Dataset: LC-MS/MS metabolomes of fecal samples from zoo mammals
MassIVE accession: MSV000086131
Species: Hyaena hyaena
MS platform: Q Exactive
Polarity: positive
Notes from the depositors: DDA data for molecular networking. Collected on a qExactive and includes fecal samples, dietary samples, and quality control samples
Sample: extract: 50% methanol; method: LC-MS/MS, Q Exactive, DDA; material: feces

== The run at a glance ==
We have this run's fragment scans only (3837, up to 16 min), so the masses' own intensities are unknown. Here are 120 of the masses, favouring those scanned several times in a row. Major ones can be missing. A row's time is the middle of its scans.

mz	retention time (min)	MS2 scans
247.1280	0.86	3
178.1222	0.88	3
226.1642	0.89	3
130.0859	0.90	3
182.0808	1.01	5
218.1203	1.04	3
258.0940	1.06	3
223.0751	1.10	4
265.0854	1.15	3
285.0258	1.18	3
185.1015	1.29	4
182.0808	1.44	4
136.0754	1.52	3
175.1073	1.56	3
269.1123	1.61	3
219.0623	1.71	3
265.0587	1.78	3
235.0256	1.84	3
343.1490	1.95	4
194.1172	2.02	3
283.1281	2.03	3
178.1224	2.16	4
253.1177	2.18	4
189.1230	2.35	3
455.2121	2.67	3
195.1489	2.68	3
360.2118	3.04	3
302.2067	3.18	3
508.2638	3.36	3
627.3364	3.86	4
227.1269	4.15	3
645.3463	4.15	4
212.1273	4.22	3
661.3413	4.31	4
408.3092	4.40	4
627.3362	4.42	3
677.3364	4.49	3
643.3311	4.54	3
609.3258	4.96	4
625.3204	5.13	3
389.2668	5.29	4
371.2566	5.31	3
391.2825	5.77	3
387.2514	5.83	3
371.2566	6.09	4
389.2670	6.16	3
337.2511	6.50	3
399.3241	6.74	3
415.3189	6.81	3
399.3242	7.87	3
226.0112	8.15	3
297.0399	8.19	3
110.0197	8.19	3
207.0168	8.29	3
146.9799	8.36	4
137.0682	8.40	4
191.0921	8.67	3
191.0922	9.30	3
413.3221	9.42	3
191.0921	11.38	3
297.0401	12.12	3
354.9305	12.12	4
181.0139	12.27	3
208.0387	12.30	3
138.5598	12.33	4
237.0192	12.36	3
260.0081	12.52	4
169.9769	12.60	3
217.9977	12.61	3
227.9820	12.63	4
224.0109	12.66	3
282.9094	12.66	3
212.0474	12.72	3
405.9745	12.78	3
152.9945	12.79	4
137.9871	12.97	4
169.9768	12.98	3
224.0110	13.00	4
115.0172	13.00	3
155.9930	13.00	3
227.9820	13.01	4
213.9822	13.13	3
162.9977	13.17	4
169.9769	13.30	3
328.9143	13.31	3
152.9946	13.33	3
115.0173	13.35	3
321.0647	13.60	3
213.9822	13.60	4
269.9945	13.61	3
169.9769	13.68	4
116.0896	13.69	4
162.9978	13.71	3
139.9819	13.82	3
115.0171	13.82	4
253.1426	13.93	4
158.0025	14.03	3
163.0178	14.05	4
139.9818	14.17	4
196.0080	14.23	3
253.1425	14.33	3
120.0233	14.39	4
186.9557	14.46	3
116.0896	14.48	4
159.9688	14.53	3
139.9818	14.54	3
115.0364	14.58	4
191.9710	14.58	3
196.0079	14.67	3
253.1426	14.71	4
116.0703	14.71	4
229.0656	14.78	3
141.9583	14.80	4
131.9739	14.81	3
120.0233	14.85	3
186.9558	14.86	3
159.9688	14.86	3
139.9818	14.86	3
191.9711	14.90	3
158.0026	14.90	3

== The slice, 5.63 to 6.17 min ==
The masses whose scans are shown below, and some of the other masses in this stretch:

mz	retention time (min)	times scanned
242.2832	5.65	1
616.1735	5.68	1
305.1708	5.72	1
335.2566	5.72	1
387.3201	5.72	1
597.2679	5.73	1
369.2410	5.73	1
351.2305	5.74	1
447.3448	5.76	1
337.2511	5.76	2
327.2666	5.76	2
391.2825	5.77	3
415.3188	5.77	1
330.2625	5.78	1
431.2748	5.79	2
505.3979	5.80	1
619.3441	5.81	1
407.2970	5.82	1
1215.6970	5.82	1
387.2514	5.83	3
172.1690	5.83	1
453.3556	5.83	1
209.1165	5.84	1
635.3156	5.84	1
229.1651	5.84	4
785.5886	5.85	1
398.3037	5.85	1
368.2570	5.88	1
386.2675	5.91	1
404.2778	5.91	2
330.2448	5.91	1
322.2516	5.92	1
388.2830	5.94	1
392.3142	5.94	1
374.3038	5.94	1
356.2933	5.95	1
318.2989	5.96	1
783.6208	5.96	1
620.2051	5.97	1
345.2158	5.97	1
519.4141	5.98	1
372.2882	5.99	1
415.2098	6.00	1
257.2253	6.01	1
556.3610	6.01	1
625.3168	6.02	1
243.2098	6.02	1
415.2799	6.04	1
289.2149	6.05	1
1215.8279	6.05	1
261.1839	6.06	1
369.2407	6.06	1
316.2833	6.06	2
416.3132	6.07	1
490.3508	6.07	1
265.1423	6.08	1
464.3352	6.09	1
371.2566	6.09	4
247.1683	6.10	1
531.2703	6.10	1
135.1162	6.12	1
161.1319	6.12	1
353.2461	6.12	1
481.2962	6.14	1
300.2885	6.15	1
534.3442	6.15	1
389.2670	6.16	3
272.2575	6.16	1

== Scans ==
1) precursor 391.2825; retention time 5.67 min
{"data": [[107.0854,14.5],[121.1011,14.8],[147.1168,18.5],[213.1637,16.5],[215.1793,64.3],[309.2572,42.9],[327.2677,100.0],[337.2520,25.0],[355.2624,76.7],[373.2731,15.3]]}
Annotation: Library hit: 12-Ketolithocholic acid; C24H38O4; [M+H]+; CC(CCC(=O)O)C1CCC2C3CCC4CC(O)CCC4(C)C3CC(=O)C12C.
Assigned peaks:
- 107.0854 C8H11+
- 121.1011 C9H13+
- 147.1168 C11H15+
- 213.1637 C16H21+
- 215.1793 C16H23+
- 309.2572 C23H33+
- 327.2677 C23H35O+ (loss of CH2O2 + H2O)
- 337.2520 C24H33O+ (loss of 3 H2O)
- 355.2624 C24H35O2+ (loss of 2 H2O)
- 373.2731 C24H37O3+ (loss of H2O)

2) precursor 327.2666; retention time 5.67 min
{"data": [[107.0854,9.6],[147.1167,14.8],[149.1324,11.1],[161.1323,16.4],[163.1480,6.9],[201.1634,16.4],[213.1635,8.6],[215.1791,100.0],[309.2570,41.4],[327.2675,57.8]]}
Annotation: Ion formula C23H35O+; adduct and structure open. Estimated probability 0.98. Class: Steroids and steroid derivatives.
Assigned peaks:
- 107.0854 C8H11+
- 147.1167 C11H15+
- 149.1324 C11H17+
- 161.1323 C12H17+
- 163.1480 C12H19+
- 201.1634 C15H21+
- 213.1635 C16H21+
- 215.1791 C16H23+
- 309.2570 C23H33+ (loss of H2O)
- 327.2675 precursor

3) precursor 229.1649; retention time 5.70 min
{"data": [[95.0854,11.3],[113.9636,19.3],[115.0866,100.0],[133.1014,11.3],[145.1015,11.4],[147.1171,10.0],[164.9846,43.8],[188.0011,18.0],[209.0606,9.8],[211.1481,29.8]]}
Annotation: Possibly a dimer of the ion at 115.0866. By mass alone: 115.0866 C5H11N2O+.

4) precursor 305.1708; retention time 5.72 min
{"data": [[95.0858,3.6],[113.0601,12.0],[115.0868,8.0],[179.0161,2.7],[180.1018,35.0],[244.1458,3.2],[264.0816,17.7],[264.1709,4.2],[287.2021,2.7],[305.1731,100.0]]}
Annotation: Tentative composition C16H26NaO4+. This ion alone may not settle the call.

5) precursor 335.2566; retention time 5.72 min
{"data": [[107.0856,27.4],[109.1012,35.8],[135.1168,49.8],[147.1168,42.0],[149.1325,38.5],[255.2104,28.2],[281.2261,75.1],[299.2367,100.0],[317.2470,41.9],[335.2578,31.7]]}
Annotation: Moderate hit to 11-Keto-pregnanediol, CC(O)C1CCC2C3CCC4CC(O)CCC4(C)C3C(=O)CC12C; C21H34O3 as [M+H]+. The formula is firmer than the structure. Compound class: Lipids and lipid-like molecules > Steroids and steroid derivatives.
Assigned peaks:
- 107.0856 C8H11+
- 109.1012 C8H13+
- 135.1168 C10H15+
- 147.1168 C11H15+
- 149.1325 C11H17+
- 255.2104 C19H27+
- 281.2261 C21H29+ (loss of 3 H2O)
- 299.2367 C21H31O+ (loss of 2 H2O)
- 317.2470 C21H33O2+ (loss of H2O)
- 335.2578 precursor

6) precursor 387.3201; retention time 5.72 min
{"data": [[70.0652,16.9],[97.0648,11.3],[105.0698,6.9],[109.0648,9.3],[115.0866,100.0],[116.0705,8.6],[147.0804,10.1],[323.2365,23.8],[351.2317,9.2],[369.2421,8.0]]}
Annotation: [M+H]+ of C21H42N2O4; a weak lead is 3-hydroxyhexadecanoyl ornithine, CCCCCCCCCCCCCC(O)CC(=O)NC(CCCN)C(=O)O or something close to it. Estimated probability 0.69. Class: Carboxylic acids and derivatives.
Ranked candidates for C21H42N2O4 [M+H]+:
- 3-hydroxyhexadecanoyl ornithine, CCCCCCCCCCCCCC(O)CC(=O)NC(CCCN)C(=O)O (0.16)
- other (0.84)
Assigned peaks:
- 70.0652 C4H8N+
- 97.0648 C6H9O+
- 105.0698 C8H9+
- 109.0648 C7H9O+
- 115.0866 C5H11N2O+
- 116.0705 C5H10NO2+
- 147.0804 C10H11O+

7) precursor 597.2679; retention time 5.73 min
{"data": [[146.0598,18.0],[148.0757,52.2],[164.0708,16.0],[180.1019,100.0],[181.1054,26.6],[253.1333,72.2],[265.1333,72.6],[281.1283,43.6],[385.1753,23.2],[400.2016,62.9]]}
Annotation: Tentative composition C34H37N4O6+. Estimated probability 0.89. Class: Tetrapyrroles and derivatives.
Assigned peaks:
- 146.0598 C9H8NO+
- 148.0757 C9H10NO+
- 164.0708 C9H10NO2+
- 180.1019 C10H14NO2+
- 253.1333 C16H17N2O+
- 265.1333 C17H17N2O+
- 281.1283 C17H17N2O2+
- 385.1753 C21H25N2O5+
- 400.2016 C25H26N3O2+

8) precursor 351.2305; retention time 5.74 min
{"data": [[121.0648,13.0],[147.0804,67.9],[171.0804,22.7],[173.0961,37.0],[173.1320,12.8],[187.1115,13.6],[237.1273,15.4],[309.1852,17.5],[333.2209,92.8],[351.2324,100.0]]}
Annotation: Ion formula C24H31O2+; adduct and structure open. Estimated probability 0.98.
Assigned peaks:
- 121.0648 C8H9O+
- 147.0804 C10H11O+
- 171.0804 C12H11O+
- 173.0961 C12H13O+
- 173.1320 C13H17+
- 187.1115 C13H15O+
- 237.1273 C17H17O+
- 309.1852 C21H25O2+ (loss of C3H6)
- 333.2209 C24H29O+ (loss of H2O)
- 351.2324 precursor

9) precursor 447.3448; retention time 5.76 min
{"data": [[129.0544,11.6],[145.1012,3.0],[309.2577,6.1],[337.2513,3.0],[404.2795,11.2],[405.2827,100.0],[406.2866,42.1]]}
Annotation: Tentative composition C28H47O4+. This scan alone may not settle the call. Much of the strong signal is not assigned to this ion.

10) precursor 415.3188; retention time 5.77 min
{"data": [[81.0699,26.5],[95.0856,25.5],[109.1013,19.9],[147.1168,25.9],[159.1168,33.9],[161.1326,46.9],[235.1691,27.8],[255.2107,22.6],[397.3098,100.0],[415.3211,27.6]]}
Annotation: Ion formula C27H43O3+; adduct and structure open. Estimated probability 1.00. Class: Steroids and steroid derivatives.
Assigned peaks:
- 81.0699 C6H9+
- 95.0856 C7H11+
- 109.1013 C8H13+
- 147.1168 C11H15+
- 159.1168 C12H15+
- 161.1326 C12H17+
- 235.1691 C15H23O2+
- 255.2107 C19H27+
- 397.3098 C27H41O2+ (loss of H2O)
- 415.3211 precursor

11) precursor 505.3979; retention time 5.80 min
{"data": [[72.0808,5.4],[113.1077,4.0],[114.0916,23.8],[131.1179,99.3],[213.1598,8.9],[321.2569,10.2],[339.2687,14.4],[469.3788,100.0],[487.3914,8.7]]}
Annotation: C30H53N2O4+; most likely C30H52N2O4 as [M+H]+. No structure assigned. Estimated probability 0.92. Class: Steroids and steroid derivatives.
Ranked candidates for C30H52N2O4 [M+H]+:
- CC(=O)NCCCCNC(=O)CCC(C)C1CCC2C3CCC4CC(O)CCC4(C)C3CC(O)C12C (in silico) (0.17)
- CC(=O)NCCCCNC(=O)CCC(C)C1CCC2C3CC(O)C4CC(O)CCC4(C)C3CCC12C (in silico) (0.03)
- other (0.80)
Assigned peaks:
- 72.0808 C4H10N+
- 114.0916 C6H12NO+
- 131.1179 C6H15N2O+
- 213.1598 C11H21N2O2+
- 469.3788 C30H49N2O2+ (loss of 2 H2O)

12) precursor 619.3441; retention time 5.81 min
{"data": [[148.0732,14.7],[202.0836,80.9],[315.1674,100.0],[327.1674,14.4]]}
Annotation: Likely Stercobilinogen, CCC1C(=O)NC(Cc2[nH]c(Cc3[nH]c(CC4NC(=O)C(C)C4CC)c(C)c3CCC(=O)O)c(CCC(=O)O)c2C)C1C (C33H48N4O6, [M+Na]+). Estimated probability 0.77.
Ranked candidates for C33H48N4O6 [M+Na]+:
- Stercobilinogen, CCC1C(=O)NC(Cc2[nH]c(Cc3[nH]c(CC4NC(=O)C(C)C4CC)c(C)c3CCC(=O)O)c(CCC(=O)O)c2C)C1C (0.77)
- other (0.23)
Assigned peaks:
- 148.0732 C7H11NNaO+
- 202.0836 C10H13NNaO2+

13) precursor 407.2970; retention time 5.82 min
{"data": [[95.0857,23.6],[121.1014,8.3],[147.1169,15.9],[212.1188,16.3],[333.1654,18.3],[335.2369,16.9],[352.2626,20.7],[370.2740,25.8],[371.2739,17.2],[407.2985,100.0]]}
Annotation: By mass alone: 147.1169 C11H15+, 121.1014 C9H13+, 95.0857 C7H11+.

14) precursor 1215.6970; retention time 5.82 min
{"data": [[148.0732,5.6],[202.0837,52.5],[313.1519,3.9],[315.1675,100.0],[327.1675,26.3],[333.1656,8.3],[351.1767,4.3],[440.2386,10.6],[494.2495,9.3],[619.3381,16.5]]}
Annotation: Elutes with scan 12, and the two masses fit one molecule, C33H48N4O6, as [M+Na]+ there and [2M+Na]+ here. The ion is then C66H96N8NaO12+.
Assigned peaks:
- 148.0732 C7H11NNaO+

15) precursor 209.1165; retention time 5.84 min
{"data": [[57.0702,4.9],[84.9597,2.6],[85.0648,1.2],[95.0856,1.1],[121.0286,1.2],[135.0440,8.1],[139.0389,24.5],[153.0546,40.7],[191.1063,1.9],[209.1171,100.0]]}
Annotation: Ion formula C12H17O3+; adduct and structure open. Estimated probability 1.00.
Assigned peaks:
- 57.0702 C4H9+
- 135.0440 C8H7O2+ (loss of C4H10O)
- 139.0389 C7H7O3+ (loss of C5H10)
- 153.0546 C8H9O3+ (loss of C4H8)
- 191.1063 C12H15O2+ (loss of H2O)
- 209.1171 precursor

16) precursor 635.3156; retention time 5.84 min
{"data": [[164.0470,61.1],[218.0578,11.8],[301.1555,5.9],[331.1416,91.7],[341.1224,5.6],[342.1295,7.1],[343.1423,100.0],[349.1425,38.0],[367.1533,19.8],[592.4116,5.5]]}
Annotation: Comes out with scan 12, and the two masses fit one molecule, C33H48N4O6, as [M+Na]+ there and [M+K]+ here. From this scan alone: Candidate ion formulas, none certain: C32H47N2O11+ 0.10.

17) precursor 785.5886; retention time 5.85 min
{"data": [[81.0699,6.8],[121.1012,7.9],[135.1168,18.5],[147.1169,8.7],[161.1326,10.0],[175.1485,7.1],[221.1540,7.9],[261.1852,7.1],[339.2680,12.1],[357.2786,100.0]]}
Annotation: Ion formula C48H81O8+; adduct and structure open. Estimated probability 1.00. Class: Steroids and steroid derivatives.
Assigned peaks:
- 81.0699 C6H9+
- 121.1012 C9H13+
- 135.1168 C10H15+
- 147.1169 C11H15+
- 161.1326 C12H17+
- 175.1485 C13H19+
- 221.1540 C14H21O2+
- 261.1852 C17H25O2+
- 339.2680 C24H35O+
- 357.2786 C24H37O2+

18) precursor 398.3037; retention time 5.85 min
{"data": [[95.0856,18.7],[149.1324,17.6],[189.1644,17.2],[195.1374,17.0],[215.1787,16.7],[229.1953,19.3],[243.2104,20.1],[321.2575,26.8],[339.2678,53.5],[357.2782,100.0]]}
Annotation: Tentative composition C26H40NO2+. Estimated probability 0.65.
Assigned peaks:
- 95.0856 C7H11+
- 149.1324 C11H17+
- 189.1644 C14H21+
- 195.1374 C12H19O2+
- 215.1787 C16H23+
- 229.1953 C17H25+
- 243.2104 C18H27+
- 321.2575 C24H33+ (loss of C2H7NO2)
- 339.2678 C24H35O+ (loss of C2H5NO)
- 357.2782 C24H37O2+ (loss of C2H3N)

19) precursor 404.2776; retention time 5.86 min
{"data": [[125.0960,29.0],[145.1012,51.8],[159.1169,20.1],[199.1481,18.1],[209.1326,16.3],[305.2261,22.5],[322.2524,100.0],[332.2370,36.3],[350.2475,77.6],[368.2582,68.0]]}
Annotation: Level 3: related to the [M+H]+ ion of 3a-7,12-diketo-cholanic-acid, CC(CCC(=O)O)C1CCC2C3C(=O)CC4CC(O)CCC4(C)C3CC(=O)C12C, with +HN -O (-0.9840 Da). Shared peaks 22, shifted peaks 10. Likely C24H37NO4, observed as [M+H]+. Treat the relationship as a lead only.
Assigned peaks:
- 145.1012 C11H13+
- 159.1169 C12H15+
- 199.1481 C15H19+
- 209.1326 C16H17+
- 305.2261 C23H29+
- 322.2524 C23H32N+
- 332.2370 C24H30N+
- 350.2475 C24H32NO+ (loss of 3 H2O)
- 368.2582 C24H34NO2+ (loss of 2 H2O)

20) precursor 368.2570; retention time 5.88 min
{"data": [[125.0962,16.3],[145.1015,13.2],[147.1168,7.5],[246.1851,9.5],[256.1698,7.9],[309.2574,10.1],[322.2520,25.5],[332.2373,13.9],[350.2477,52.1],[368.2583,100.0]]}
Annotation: Appears at about the same time as scan 19, and the two masses fit one molecule, C24H37NO4, as [M+H]+ there and [M+H-2H2O]+ here. That would make the ion C24H34NO2+.
Assigned peaks:
- 125.0962 C8H13O+
- 145.1015 C11H13+
- 147.1168 C11H15+
- 246.1851 C16H24NO+
- 256.1698 C17H22NO+
- 309.2574 C23H33+ (loss of CHNO2)
- 322.2520 C23H32N+ (loss of CH2O2)
- 332.2373 C24H30N+ (loss of 2 H2O)
- 350.2477 C24H32NO+ (loss of H2O)
- 368.2583 precursor

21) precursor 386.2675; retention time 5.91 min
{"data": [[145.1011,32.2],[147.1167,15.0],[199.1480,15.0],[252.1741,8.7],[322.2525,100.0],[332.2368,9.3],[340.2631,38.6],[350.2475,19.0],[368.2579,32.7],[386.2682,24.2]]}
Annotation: Appears at about the same time as scan 19, and the two masses fit one molecule, C24H37NO4, as [M+H]+ there and [M+H-H2O]+ here. That would make the ion C24H36NO3+.
Assigned peaks:
- 145.1011 C11H13+
- 147.1167 C11H15+
- 199.1480 C15H19+
- 252.1741 C18H22N+
- 322.2525 C23H32N+ (loss of CH2O2 + H2O)
- 332.2368 C24H30N+ (loss of 3 H2O)
- 340.2631 C23H34NO+ (loss of CH2O2)
- 350.2475 C24H32NO+ (loss of 2 H2O)
- 368.2579 C24H34NO2+ (loss of H2O)
- 386.2682 precursor

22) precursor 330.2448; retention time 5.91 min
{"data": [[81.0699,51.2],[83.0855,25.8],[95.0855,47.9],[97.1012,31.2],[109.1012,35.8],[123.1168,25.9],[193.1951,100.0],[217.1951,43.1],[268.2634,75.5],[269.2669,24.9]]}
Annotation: Ion C18H36NO2S+; neutral C18H35NO2S, RDBE 2; structure open.
Assigned peaks:
- 81.0699 C6H9+
- 83.0855 C6H11+
- 95.0855 C7H11+
- 97.1012 C7H13+
- 109.1012 C8H13+
- 123.1168 C9H15+
- 193.1951 C14H25+
- 217.1951 C16H25+
- 268.2634 C17H34NO+ (loss of CH2OS)

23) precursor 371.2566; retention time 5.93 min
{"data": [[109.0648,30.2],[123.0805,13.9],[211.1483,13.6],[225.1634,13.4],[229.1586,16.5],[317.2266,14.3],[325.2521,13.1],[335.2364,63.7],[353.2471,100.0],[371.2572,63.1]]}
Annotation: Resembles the [M+H-H2O]+ spectrum of Deoxycholic acid (CC(CCC(=O)O)C1CCC2C3CCC4CC(O)CCC4(C)C3CC(O)C12C, m/z 375.2894); the precursor differs by -H4. (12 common, 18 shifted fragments) That gives C24H35O3+. Treat the relationship as a lead only.
Assigned peaks:
- 211.1483 C16H19+
- 225.1634 C17H21+
- 229.1586 C16H21O+
- 317.2266 C24H29+ (loss of 3 H2O)
- 335.2364 C24H31O+ (loss of 2 H2O)
- 353.2471 C24H33O2+ (loss of H2O)
- 371.2572 precursor

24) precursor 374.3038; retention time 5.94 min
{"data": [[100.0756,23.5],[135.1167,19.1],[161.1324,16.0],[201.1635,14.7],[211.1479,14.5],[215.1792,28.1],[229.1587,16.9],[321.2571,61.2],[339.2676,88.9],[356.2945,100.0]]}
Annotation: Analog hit: glycodeoxycholic acid | CC(CCC(=O)NCC(=O)O)C1CCC2C3CCC4CC(O)CCC4(C)C3CC(O)C12C | [M+H-H2O]+ | delta -58.0055 | -C2H2O2. (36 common, 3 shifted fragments) That gives C24H40NO2+. Treat the relationship as a lead only.
Assigned peaks:
- 100.0756 C5H10NO+
- 135.1167 C10H15+
- 161.1324 C12H17+
- 201.1635 C15H21+
- 215.1792 C16H23+
- 229.1587 C16H21O+
- 321.2571 C24H33+ (loss of 2 H2O + NH3)
- 339.2676 C24H35O+ (loss of H2O + NH3)
- 356.2945 C24H38NO+ (loss of H2O)

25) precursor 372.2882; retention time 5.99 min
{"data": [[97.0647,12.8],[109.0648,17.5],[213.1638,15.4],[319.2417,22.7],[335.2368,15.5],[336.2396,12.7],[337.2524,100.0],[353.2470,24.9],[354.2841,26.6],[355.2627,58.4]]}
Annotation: Ion formula C24H38NO2+; adduct and structure open. Estimated probability 0.97.
Assigned peaks:
- 97.0647 C6H9O+
- 109.0648 C7H9O+
- 213.1638 C16H21+
- 319.2417 C24H31+ (loss of 2 H2O + NH3)
- 337.2524 C24H33O+ (loss of H2O + NH3)
- 355.2627 C24H35O2+ (loss of NH3)

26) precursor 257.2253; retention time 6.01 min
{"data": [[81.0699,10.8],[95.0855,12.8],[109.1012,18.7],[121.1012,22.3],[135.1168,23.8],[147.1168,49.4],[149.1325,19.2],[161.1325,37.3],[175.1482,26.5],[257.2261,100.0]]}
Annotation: Ion formula C19H29+; adduct and structure open. Estimated probability 1.00. Class: Steroids and steroid derivatives.
Assigned peaks:
- 81.0699 C6H9+
- 95.0855 C7H11+
- 109.1012 C8H13+
- 121.1012 C9H13+
- 135.1168 C10H15+
- 147.1168 C11H15+
- 149.1325 C11H17+
- 161.1325 C12H17+ (loss of C7H12)
- 175.1482 C13H19+ (loss of C6H10)
- 257.2261 precursor

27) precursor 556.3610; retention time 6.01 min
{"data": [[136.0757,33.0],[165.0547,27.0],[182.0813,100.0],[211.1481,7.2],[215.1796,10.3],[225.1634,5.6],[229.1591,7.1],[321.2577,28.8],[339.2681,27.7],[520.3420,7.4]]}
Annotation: [M+H]+ of C33H49NO6: Tyr-DCA, CC(CCC(=O)NC(Cc1ccc(O)cc1)C(=O)O)C1CCC2C3CCC4CC(O)CCC4(C)C3CC(O)C12C, or an isomer much like it. Estimated probability 0.96.
Ranked candidates for C33H49NO6 [M+H]+:
- Tyr-DCA, CC(CCC(=O)NC(Cc1ccc(O)cc1)C(=O)O)C1CCC2C3CCC4CC(O)CCC4(C)C3CC(O)C12C (0.43)
- Tyr-CDCA, CC(CCC(=O)NC(Cc1ccc(O)cc1)C(=O)O)C1CCC2C3C(O)CC4CC(O)CCC4(C)C3CCC12C (0.08)
- other (0.49)
Assigned peaks:
- 136.0757 C8H10NO+
- 165.0547 C9H9O3+
- 182.0813 C9H12NO3+
- 211.1481 C16H19+
- 215.1796 C16H23+
- 225.1634 C17H21+
- 229.1591 C16H21O+
- 321.2577 C24H33+
- 339.2681 C24H35O+
- 520.3420 C33H46NO4+ (loss of 2 H2O)

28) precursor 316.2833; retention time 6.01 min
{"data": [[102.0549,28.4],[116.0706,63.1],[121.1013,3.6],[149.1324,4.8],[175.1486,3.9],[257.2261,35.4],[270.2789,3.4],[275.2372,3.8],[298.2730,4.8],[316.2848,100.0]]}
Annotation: Ion formula C18H38NO3+; adduct and structure open. Estimated probability 1.00.
Assigned peaks:
- 102.0549 C4H8NO2+
- 116.0706 C5H10NO2+
- 121.1013 C9H13+
- 149.1324 C11H17+
- 270.2789 C17H36NO+ (loss of CH2O2)
- 298.2730 C18H36NO2+ (loss of H2O)
- 316.2848 precursor

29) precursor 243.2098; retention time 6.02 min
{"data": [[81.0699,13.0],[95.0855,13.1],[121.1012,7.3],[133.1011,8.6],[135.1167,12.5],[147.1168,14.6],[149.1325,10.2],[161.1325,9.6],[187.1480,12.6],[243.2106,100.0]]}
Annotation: Ion formula C18H27+; adduct and structure open. Estimated probability 1.00.
Assigned peaks:
- 81.0699 C6H9+
- 95.0855 C7H11+
- 121.1012 C9H13+
- 133.1011 C10H13+
- 135.1167 C10H15+
- 147.1168 C11H15+ (loss of C7H12)
- 149.1325 C11H17+ (loss of C7H10)
- 161.1325 C12H17+ (loss of C6H10)
- 187.1480 C14H19+ (loss of C4H8)
- 243.2106 precursor

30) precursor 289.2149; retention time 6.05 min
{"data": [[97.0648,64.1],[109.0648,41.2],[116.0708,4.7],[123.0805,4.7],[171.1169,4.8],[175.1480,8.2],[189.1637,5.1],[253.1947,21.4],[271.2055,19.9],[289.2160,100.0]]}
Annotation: Neutral formula C19H28O2 ([M+H]+); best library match Testosterone, SMILES CC12CCC(=O)C=C1CCC1C2CCC2(C)C(O)CCC12. Compound class: Steroids and steroid derivatives.
Assigned peaks:
- 97.0648 C6H9O+
- 109.0648 C7H9O+
- 123.0805 C8H11O+
- 171.1169 C13H15+
- 175.1480 C13H19+
- 189.1637 C14H21+
- 253.1947 C19H25+ (loss of 2 H2O)
- 271.2055 C19H27O+ (loss of H2O)
- 289.2160 precursor

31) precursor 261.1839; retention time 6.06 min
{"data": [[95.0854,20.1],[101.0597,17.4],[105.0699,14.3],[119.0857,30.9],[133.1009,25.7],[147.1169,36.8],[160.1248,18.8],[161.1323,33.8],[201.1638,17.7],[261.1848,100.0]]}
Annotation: Ion formula C17H25O2+; adduct and structure open. Estimated probability 1.00.
Assigned peaks:
- 95.0854 C7H11+
- 101.0597 C5H9O2+
- 105.0699 C8H9+
- 119.0857 C9H11+
- 133.1009 C10H13+
- 147.1169 C11H15+
- 160.1248 C12H16+•
- 161.1323 C12H17+
- 201.1638 C15H21+ (loss of C2H4O2)
- 261.1848 precursor

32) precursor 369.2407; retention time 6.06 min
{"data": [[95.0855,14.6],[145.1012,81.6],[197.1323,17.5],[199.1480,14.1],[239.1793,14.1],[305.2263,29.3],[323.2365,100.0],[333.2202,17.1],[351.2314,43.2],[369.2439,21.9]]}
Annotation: Ion formula C24H33O3+; adduct and structure open. Estimated probability 1.00.
Assigned peaks:
- 95.0855 C7H11+
- 145.1012 C11H13+
- 197.1323 C15H17+
- 199.1480 C15H19+
- 239.1793 C18H23+
- 305.2263 C23H29+ (loss of CH2O2 + H2O)
- 323.2365 C23H31O+ (loss of CH2O2)
- 333.2202 C24H29O+ (loss of 2 H2O)
- 351.2314 C24H31O2+ (loss of H2O)
- 369.2439 precursor

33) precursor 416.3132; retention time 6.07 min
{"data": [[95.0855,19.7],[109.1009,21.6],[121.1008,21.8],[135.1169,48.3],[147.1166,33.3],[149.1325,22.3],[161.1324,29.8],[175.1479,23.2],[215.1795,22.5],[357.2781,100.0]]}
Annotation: Ion formula C26H42NO3+; adduct and structure open. Estimated probability 0.96. Class: Steroids and steroid derivatives.
Assigned peaks:
- 95.0855 C7H11+
- 109.1009 C8H13+
- 121.1008 C9H13+
- 135.1169 C10H15+
- 147.1166 C11H15+
- 149.1325 C11H17+
- 161.1324 C12H17+
- 175.1479 C13H19+
- 215.1795 C16H23+
- 357.2781 C24H37O2+ (loss of C2H5NO)

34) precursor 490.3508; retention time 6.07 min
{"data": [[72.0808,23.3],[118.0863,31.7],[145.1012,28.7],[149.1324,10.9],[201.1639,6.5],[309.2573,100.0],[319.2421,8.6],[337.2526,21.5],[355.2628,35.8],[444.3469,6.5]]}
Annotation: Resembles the [M+H]+ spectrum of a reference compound (CC(CCC(=O)OCC(C)(C)N)C1CCC2C3CCC4CC(O)CCC4(C)C3CC(=O)C12C, m/z 462.3578); the precursor differs by +CO. 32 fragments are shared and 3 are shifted. Formula C29H47NO5, [M+H]+.
Assigned peaks:
- 72.0808 C4H10N+
- 118.0863 C5H12NO2+
- 145.1012 C11H13+
- 149.1324 C11H17+
- 201.1639 C15H21+
- 309.2573 C23H33+
- 355.2628 C24H35O2+
- 444.3469 C28H46NO3+ (loss of CH2O2)

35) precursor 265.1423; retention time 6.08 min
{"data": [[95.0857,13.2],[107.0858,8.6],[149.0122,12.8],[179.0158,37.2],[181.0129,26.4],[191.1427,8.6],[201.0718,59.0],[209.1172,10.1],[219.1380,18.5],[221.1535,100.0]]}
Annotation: Ion formula C15H21O4+; adduct and structure open. Estimated probability 0.98.
Assigned peaks:
- 95.0857 C7H11+
- 107.0858 C8H11+
- 191.1427 C13H19O+ (loss of C2H2O3)
- 209.1172 C12H17O3+ (loss of C3H4O)
- 219.1380 C14H19O2+ (loss of CH2O2)
- 221.1535 C14H21O2+ (loss of CO2)

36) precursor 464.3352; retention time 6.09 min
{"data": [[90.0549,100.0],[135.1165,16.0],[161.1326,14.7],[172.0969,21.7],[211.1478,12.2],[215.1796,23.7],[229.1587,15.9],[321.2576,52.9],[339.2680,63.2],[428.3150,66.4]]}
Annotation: Putatively Ala-DCA (C27H45NO5, [M+H]+): CC(NC(=O)CCC(C)C1CCC2C3CCC4CC(O)CCC4(C)C3CC(O)C12C)C(=O)O The spectrum does not separate it from Alanine conjugated chenodeoxycholic acid (CC(NC(=O)CCC(C)C1CCC2C3C(O)CC4CC(O)CCC4(C)C3CCC12C)C(=O)O).
Assigned peaks:
- 90.0549 C3H8NO2+
- 135.1165 C10H15+
- 161.1326 C12H17+
- 172.0969 C8H14NO3+
- 211.1478 C16H19+
- 215.1796 C16H23+
- 229.1587 C16H21O+
- 321.2576 C24H33+
- 339.2680 C24H35O+
- 428.3150 C27H42NO3+ (loss of 2 H2O)

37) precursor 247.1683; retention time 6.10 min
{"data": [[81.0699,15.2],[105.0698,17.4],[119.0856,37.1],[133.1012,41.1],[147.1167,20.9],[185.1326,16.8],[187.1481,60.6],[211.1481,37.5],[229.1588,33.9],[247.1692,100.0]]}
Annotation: Ion formula C16H23O2+; adduct and structure open. Estimated probability 1.00.
Assigned peaks:
- 81.0699 C6H9+
- 105.0698 C8H9+
- 119.0856 C9H11+
- 133.1012 C10H13+
- 147.1167 C11H15+
- 185.1326 C14H17+ (loss of C2H6O2)
- 187.1481 C14H19+ (loss of C2H4O2)
- 211.1481 C16H19+ (loss of 2 H2O)
- 229.1588 C16H21O+ (loss of H2O)
- 247.1692 precursor

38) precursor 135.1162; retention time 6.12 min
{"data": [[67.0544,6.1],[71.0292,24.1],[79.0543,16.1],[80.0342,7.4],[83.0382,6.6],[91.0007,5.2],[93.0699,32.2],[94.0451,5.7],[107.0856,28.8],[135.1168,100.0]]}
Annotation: Ion formula C10H15+; adduct and structure open. Estimated probability 0.99.
Assigned peaks:
- 67.0544 C5H7+ (loss of C5H8)
- 79.0543 C6H7+ (loss of C4H8)
- 93.0699 C7H9+ (loss of C3H6)
- 107.0856 C8H11+ (loss of C2H4)
- 135.1168 precursor

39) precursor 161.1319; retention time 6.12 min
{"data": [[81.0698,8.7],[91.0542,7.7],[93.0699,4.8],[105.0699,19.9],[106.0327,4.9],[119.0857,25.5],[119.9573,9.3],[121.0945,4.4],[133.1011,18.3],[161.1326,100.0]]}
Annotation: Ion formula C12H17+; adduct and structure open. Estimated probability 1.00.
Assigned peaks:
- 81.0698 C6H9+ (loss of C6H8)
- 91.0542 C7H7+ (loss of C5H10)
- 93.0699 C7H9+ (loss of C5H8)
- 105.0699 C8H9+ (loss of C4H8)
- 119.0857 C9H11+ (loss of C3H6)
- 133.1011 C10H13+ (loss of C2H4)
- 161.1326 precursor

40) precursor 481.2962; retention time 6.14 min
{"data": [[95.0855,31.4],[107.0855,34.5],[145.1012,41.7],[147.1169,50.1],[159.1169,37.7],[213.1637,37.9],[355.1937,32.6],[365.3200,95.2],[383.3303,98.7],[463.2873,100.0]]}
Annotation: C27H45O5S+; most likely C27H48O7S as [M+H-2H2O]+. No structure assigned. Estimated probability 0.95.
Ranked candidates for C27H48O7S [M+H-2H2O]+:
- CC(CCCC(C)C1CCC2C3C(O)CC4CC(O)CCC4(C)C3CC(O)C12C)COS(=O)(=O)O (in silico) (0.10)
- other (0.90)
Assigned peaks:
- 95.0855 C7H11+
- 107.0855 C8H11+
- 145.1012 C11H13+
- 147.1169 C11H15+
- 159.1169 C12H15+
- 213.1637 C16H21+
- 355.1937 C19H31O4S+
- 383.3303 C27H43O+ (loss of H2O4S)
- 463.2873 C27H43O4S+ (loss of H2O)

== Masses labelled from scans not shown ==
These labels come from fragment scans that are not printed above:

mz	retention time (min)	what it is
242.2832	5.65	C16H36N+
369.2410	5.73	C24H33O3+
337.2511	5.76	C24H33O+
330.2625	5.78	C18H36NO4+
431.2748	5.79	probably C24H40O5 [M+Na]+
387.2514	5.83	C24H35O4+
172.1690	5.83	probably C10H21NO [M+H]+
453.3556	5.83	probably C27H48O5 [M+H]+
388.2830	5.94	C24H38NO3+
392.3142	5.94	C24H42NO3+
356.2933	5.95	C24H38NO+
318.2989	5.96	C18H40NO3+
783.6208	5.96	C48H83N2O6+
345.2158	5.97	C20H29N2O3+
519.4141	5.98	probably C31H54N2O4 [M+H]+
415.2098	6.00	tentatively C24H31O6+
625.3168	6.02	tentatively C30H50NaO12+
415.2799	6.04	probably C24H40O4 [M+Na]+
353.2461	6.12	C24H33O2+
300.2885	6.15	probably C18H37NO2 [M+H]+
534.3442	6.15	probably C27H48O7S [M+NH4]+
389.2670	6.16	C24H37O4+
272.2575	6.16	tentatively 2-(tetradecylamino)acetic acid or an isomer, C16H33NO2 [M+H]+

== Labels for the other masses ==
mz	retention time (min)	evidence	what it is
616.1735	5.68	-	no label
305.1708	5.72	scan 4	tentatively C16H26NaO4+
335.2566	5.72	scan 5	tentatively 11-Keto-pregnanediol or an isomer, C21H34O3 [M+H]+
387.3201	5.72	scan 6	tentatively 3-hydroxyhexadecanoyl ornithine or an isomer, C21H42N2O4 [M+H]+
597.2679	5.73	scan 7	tentatively C34H37N4O6+
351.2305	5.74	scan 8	C24H31O2+
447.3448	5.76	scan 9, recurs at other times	tentatively C28H47O4+ (the spectrum may be mixed) (perhaps background, or a peak's tail)
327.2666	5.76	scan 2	C23H35O+
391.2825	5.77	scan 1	putatively 12-Ketolithocholic acid, C24H38O4 [M+H]+
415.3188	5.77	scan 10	C27H43O3+
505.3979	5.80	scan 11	probably C30H52N2O4 [M+H]+
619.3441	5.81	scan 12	likely Stercobilinogen, C33H48N4O6 [M+Na]+
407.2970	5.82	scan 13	no label
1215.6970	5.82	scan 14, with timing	probably [2M+Na]+ of the molecule that gives 619.3441 (likely Stercobilinogen)
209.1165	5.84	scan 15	C12H17O3+
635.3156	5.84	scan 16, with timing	probably [M+K]+ of the molecule that gives 619.3441 (likely Stercobilinogen)
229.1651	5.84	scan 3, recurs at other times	no label (perhaps background, or a peak's tail)
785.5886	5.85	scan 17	C48H81O8+
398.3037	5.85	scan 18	tentatively C26H40NO2+
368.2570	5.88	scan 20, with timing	probably [M+H-2H2O]+ of the molecule that gives 404.2778 (C24H37NO4)
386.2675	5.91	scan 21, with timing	probably [M+H-H2O]+ of the molecule that gives 404.2778 (C24H37NO4)
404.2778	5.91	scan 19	probably C24H37NO4 [M+H]+
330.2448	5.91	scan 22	C18H36NO2S+
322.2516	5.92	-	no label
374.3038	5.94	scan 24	C24H40NO2+
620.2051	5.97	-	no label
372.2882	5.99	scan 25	C24H38NO2+
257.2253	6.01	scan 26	C19H29+
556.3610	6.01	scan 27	Tyr-DCA or an isomer, C33H49NO6 [M+H]+
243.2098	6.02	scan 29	C18H27+
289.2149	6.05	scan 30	putatively Testosterone, C19H28O2 [M+H]+
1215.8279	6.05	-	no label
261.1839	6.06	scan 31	C17H25O2+
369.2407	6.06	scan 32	C24H33O3+
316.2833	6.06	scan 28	C18H38NO3+
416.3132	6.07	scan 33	C26H42NO3+
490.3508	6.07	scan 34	probably C29H47NO5 [M+H]+
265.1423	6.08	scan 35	C15H21O4+
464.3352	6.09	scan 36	putatively Ala-DCA or an isomer, C27H45NO5 [M+H]+
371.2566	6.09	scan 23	C24H35O3+
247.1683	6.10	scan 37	C16H23O2+
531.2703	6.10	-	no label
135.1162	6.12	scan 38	C10H15+
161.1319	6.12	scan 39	C12H17+
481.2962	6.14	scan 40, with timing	probably [M+H-2H2O]+ of the molecule that gives 534.3442 (C27H48O7S)

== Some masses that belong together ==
- At 5.81 min, 3 masses probably come from one molecule, likely Stercobilinogen (C33H48N4O6): 619.3441 [M+Na]+, 635.3156 [M+K]+ and 1215.6970 [2M+Na]+.
- At 5.91 min, 3 masses probably come from one molecule, C24H37NO4: 404.2778 [M+H]+, 386.2675 [M+H-H2O]+ and 368.2570 [M+H-2H2O]+.
- At 6.15 min, 2 masses probably come from one molecule, C27H48O7S: 534.3442 [M+NH4]+ and 481.2962 [M+H-2H2O]+.